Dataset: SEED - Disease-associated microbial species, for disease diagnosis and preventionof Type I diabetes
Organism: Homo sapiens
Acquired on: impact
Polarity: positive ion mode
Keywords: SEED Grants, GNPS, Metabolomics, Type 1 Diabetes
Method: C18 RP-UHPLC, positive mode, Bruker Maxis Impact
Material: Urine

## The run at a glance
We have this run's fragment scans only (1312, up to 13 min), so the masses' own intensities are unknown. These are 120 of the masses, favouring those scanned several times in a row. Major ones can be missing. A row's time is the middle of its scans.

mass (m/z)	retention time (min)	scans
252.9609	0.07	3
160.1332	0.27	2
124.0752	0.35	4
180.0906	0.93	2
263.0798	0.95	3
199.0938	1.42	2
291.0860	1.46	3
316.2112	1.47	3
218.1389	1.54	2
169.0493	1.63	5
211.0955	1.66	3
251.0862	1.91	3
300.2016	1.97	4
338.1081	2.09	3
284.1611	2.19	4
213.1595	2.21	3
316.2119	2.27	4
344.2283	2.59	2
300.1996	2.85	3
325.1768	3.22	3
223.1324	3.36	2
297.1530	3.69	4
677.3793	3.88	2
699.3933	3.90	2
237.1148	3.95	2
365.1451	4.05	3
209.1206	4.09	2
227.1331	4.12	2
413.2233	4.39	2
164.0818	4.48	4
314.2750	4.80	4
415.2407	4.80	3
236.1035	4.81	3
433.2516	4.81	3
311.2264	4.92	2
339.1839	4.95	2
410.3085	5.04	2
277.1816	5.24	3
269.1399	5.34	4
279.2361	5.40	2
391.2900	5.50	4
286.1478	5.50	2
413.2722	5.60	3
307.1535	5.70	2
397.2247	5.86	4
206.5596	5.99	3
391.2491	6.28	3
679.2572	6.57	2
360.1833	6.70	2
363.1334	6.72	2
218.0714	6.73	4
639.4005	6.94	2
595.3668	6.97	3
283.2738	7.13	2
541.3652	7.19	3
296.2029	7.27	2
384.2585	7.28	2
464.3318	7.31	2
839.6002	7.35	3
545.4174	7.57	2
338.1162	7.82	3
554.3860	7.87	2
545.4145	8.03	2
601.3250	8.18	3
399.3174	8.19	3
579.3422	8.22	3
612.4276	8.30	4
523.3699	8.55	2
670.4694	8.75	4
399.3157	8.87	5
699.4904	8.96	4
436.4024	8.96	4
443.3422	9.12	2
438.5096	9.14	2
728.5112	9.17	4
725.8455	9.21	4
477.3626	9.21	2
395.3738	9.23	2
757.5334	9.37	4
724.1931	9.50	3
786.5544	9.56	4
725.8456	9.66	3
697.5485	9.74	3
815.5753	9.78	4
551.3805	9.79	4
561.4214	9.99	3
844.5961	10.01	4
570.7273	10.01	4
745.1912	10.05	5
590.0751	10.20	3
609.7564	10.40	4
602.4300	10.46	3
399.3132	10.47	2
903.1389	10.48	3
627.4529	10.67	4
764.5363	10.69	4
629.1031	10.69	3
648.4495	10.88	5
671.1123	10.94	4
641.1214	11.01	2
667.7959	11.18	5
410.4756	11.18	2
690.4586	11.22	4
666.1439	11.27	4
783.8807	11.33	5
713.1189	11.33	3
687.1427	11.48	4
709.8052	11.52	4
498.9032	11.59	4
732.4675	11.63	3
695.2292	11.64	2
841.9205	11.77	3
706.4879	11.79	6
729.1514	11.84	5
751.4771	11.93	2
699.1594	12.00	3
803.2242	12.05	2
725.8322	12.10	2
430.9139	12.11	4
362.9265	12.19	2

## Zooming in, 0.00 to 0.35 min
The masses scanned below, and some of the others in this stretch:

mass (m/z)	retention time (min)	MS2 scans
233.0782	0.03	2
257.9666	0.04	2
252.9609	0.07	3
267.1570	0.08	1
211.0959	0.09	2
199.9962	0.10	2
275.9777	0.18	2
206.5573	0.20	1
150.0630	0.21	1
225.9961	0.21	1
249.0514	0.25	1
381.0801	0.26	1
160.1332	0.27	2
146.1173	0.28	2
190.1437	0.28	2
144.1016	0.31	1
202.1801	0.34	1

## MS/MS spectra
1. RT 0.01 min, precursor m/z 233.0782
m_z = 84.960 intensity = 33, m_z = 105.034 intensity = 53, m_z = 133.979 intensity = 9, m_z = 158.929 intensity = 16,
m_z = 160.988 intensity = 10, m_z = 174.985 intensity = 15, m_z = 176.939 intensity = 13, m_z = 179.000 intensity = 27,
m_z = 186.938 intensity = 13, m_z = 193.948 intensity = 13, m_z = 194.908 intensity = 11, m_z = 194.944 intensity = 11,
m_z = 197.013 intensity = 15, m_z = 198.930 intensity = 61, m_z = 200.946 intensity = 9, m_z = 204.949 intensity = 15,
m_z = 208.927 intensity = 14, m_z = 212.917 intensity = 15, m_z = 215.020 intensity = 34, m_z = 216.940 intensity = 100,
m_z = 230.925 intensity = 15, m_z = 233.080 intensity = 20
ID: Reads as inorganic or metal-containing ion. This scan alone may not settle the call. Confidence 0.78.

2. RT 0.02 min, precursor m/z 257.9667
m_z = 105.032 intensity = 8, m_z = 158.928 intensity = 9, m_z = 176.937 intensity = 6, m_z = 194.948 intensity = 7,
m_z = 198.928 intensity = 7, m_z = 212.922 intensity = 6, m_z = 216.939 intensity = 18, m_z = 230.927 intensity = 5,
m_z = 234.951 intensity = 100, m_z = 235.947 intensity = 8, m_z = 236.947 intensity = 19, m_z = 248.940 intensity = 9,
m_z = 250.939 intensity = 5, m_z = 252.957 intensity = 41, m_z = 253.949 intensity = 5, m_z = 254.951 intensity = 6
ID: Reads as inorganic or metal-containing ion. Confidence 0.80.

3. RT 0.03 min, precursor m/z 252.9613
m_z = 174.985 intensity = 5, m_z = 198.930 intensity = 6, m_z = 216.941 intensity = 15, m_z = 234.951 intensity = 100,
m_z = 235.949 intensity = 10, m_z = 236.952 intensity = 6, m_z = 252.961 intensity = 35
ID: Reads as inorganic or metal-containing ion. Confidence 0.80.

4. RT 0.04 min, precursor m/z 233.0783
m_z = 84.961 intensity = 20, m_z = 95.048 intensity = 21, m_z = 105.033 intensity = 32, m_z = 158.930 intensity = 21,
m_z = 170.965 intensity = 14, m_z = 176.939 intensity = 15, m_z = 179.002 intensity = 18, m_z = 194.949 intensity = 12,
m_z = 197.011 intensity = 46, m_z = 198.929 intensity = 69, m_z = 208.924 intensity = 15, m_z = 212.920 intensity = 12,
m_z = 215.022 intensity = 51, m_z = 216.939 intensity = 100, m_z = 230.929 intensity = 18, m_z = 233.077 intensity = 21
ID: Reads as inorganic or metal-containing ion. This scan alone may not settle the call. Confidence 0.78.

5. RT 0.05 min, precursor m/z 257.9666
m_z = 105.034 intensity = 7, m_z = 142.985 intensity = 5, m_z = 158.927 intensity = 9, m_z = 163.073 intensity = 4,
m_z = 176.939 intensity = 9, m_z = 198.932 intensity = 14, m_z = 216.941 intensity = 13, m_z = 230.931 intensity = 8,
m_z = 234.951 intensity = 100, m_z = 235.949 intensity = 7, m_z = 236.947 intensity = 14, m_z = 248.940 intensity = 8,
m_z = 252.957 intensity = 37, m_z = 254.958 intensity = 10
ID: Reads as inorganic or metal-containing ion. Confidence 0.80.

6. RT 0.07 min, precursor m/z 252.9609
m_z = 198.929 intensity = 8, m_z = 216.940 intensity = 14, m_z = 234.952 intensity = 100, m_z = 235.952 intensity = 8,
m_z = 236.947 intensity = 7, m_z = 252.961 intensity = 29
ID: Reads as inorganic or metal-containing ion. Confidence 0.80.

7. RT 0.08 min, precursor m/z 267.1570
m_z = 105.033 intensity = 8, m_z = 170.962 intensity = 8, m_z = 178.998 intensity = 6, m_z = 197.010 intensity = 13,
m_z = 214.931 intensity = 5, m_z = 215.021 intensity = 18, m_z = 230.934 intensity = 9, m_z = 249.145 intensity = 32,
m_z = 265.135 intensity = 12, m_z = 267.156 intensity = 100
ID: The ion is C13H24NaO4+. This scan alone may not settle the call.

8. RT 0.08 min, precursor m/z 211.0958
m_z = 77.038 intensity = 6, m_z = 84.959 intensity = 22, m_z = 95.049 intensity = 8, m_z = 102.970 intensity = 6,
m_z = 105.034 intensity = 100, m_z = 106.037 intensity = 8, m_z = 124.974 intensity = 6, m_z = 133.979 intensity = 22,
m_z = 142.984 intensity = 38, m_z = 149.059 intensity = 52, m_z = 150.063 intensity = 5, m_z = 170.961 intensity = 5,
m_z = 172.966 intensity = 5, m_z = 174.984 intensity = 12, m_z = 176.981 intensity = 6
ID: Fragments: 149.059 C9H9O2+, 105.034 C7H5O+, 95.049 C6H7O+. Likely 2-(2-Hydroxyethoxy)ethyl benzoate, O=C(OCCOCCO)c1ccccc1 (C11H14O4, [M+H]+). Confidence 0.73. Class: Benzene and substituted derivatives.
Chance of each structure for C11H14O4 [M+H]+:
- 2-(2-Hydroxyethoxy)ethyl benzoate, O=C(OCCOCCO)c1ccccc1 0.73
- none of these 0.27

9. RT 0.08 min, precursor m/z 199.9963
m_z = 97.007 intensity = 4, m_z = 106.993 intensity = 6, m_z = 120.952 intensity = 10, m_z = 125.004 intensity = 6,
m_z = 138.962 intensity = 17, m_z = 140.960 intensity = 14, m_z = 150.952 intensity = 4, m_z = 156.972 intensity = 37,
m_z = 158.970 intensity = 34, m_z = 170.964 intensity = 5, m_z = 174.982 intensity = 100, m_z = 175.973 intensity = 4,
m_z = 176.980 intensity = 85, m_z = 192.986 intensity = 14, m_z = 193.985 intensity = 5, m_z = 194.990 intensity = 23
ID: Reads as inorganic or metal-containing ion. Confidence 0.80.

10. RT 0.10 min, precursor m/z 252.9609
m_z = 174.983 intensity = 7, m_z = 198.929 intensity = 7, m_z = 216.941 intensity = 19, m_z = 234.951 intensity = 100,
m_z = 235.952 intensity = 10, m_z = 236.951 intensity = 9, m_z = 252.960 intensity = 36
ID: Reads as inorganic or metal-containing ion. Confidence 0.80.

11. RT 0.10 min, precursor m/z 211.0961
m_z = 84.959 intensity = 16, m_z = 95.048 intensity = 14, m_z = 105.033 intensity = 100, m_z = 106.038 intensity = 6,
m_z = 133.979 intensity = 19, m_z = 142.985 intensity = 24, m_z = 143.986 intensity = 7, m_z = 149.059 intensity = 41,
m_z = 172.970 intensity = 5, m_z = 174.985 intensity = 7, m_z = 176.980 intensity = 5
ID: Likely 2-(2-Hydroxyethoxy)ethyl benzoate, O=C(OCCOCCO)c1ccccc1 (C11H14O4, [M+H]+). Confidence 0.72. Class: Benzene and substituted derivatives.
Chance of each structure for C11H14O4 [M+H]+:
- 2-(2-Hydroxyethoxy)ethyl benzoate, O=C(OCCOCCO)c1ccccc1 0.72
- none of these 0.28

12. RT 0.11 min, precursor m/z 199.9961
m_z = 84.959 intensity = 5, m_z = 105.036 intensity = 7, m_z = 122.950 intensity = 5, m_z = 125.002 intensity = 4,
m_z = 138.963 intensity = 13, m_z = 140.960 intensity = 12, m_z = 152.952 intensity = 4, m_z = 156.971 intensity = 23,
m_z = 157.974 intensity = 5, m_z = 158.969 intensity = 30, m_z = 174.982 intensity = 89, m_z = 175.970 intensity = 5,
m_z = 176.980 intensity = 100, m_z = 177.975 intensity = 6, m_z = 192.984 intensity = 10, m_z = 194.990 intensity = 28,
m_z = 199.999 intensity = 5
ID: Reads as inorganic or metal-containing ion. Confidence 0.80.

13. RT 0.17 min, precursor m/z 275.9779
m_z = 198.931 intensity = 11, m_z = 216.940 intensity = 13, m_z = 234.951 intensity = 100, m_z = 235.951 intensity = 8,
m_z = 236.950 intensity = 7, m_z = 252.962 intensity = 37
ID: Reads as inorganic or metal-containing ion. Confidence 0.80.

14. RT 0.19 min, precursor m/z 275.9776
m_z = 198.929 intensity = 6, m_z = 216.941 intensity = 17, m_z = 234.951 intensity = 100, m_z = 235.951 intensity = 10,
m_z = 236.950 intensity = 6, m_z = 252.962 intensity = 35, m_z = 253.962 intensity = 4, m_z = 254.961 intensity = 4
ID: Reads as inorganic or metal-containing ion. Confidence 0.80.

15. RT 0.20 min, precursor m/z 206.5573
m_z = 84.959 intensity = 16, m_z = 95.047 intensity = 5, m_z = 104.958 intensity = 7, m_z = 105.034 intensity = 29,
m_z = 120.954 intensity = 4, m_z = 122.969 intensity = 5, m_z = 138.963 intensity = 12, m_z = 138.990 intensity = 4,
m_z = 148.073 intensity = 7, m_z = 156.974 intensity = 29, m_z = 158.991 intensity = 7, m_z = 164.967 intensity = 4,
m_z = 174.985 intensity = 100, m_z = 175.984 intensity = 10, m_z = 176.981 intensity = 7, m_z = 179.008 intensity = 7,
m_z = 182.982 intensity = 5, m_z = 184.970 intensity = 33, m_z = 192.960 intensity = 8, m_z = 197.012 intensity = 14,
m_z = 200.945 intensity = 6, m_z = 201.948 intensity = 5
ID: Reads as inorganic or metal-containing ion. Confidence 0.80.

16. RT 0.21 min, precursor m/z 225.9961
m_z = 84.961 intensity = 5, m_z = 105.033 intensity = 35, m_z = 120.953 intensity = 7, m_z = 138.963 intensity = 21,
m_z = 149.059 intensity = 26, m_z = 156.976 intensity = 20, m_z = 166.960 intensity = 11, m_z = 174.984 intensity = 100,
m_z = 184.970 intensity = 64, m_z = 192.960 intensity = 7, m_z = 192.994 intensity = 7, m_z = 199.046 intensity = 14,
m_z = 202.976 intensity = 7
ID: Reads as metal adduct ion. Confidence 0.58.

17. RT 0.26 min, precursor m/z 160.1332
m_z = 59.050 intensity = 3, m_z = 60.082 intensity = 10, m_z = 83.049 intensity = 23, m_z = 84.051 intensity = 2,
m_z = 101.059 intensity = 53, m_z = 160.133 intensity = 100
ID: The ion is C8H18NO2+. Confidence 1.00.

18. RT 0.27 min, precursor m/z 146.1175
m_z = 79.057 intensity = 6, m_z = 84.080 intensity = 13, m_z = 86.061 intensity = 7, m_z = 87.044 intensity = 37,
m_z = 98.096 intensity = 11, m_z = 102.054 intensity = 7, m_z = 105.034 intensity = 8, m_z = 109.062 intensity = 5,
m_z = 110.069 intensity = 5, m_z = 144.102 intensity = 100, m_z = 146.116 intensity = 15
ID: Assigned ions: 87.044 C4H7O2+, 84.080 C5H10N+. The ion is C7H16NO2+.

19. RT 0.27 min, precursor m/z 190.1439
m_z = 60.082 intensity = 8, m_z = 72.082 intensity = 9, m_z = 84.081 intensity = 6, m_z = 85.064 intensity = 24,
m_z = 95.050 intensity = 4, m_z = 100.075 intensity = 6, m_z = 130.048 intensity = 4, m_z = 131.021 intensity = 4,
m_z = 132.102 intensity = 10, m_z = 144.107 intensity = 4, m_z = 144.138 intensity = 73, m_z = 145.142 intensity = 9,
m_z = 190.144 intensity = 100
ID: Likely formula C9H19NO3 ([M+H]+, ion C9H20NO3+). Confidence 0.76.

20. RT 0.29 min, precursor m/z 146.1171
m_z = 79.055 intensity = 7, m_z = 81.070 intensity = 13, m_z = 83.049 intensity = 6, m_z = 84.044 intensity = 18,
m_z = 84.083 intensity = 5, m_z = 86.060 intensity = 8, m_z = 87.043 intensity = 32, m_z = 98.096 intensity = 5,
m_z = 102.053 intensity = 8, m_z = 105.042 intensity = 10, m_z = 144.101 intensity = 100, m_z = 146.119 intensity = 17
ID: The ion is C7H16NO2+.

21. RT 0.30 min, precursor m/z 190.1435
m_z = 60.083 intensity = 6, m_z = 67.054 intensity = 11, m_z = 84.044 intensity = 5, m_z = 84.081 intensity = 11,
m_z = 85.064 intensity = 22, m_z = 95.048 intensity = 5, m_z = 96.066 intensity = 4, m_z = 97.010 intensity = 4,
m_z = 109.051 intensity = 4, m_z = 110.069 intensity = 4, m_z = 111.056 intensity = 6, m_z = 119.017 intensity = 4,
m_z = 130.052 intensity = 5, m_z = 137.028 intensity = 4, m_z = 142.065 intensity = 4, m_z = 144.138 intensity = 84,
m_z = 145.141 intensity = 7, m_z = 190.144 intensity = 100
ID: Likely formula C9H19NO3 ([M+H]+, ion C9H20NO3+). Confidence 0.75.

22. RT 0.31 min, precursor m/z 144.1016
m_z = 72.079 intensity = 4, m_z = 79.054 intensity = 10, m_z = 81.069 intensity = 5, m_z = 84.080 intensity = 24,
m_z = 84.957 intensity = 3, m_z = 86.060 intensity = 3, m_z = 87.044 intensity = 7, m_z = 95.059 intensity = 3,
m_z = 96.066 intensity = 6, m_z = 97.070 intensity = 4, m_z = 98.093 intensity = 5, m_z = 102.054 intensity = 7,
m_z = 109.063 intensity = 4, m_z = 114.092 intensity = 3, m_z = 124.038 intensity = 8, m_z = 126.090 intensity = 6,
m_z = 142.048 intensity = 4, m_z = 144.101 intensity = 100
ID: Assigned ions: 84.080 C5H10N+, 79.054 C6H7+. The ion is C7H14NO2+. Confidence 0.95.

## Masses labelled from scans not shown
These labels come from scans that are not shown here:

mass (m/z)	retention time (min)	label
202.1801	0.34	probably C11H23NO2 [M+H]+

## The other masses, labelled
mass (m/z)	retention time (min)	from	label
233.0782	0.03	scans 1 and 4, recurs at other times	probably an inorganic or metal-containing ion (perhaps background, or a peak's tail)
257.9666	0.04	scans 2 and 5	probably an inorganic or metal-containing ion
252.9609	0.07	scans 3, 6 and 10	probably an inorganic or metal-containing ion
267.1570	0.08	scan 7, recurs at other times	probably C13H24NaO4+ (perhaps background, or a peak's tail)
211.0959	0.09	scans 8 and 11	likely 2-(2-Hydroxyethoxy)ethyl benzoate, C11H14O4 [M+H]+, usually a lab contaminant
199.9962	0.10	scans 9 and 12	probably an inorganic or metal-containing ion
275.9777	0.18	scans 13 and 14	probably an inorganic or metal-containing ion
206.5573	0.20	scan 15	probably an inorganic or metal-containing ion
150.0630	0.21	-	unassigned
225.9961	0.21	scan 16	probably a metal adduct ion
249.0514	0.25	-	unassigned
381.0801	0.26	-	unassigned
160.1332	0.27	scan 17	C8H18NO2+
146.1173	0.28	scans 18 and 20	probably C7H16NO2+
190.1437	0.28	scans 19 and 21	probably C9H19NO3 [M+H]+
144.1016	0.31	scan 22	C7H14NO2+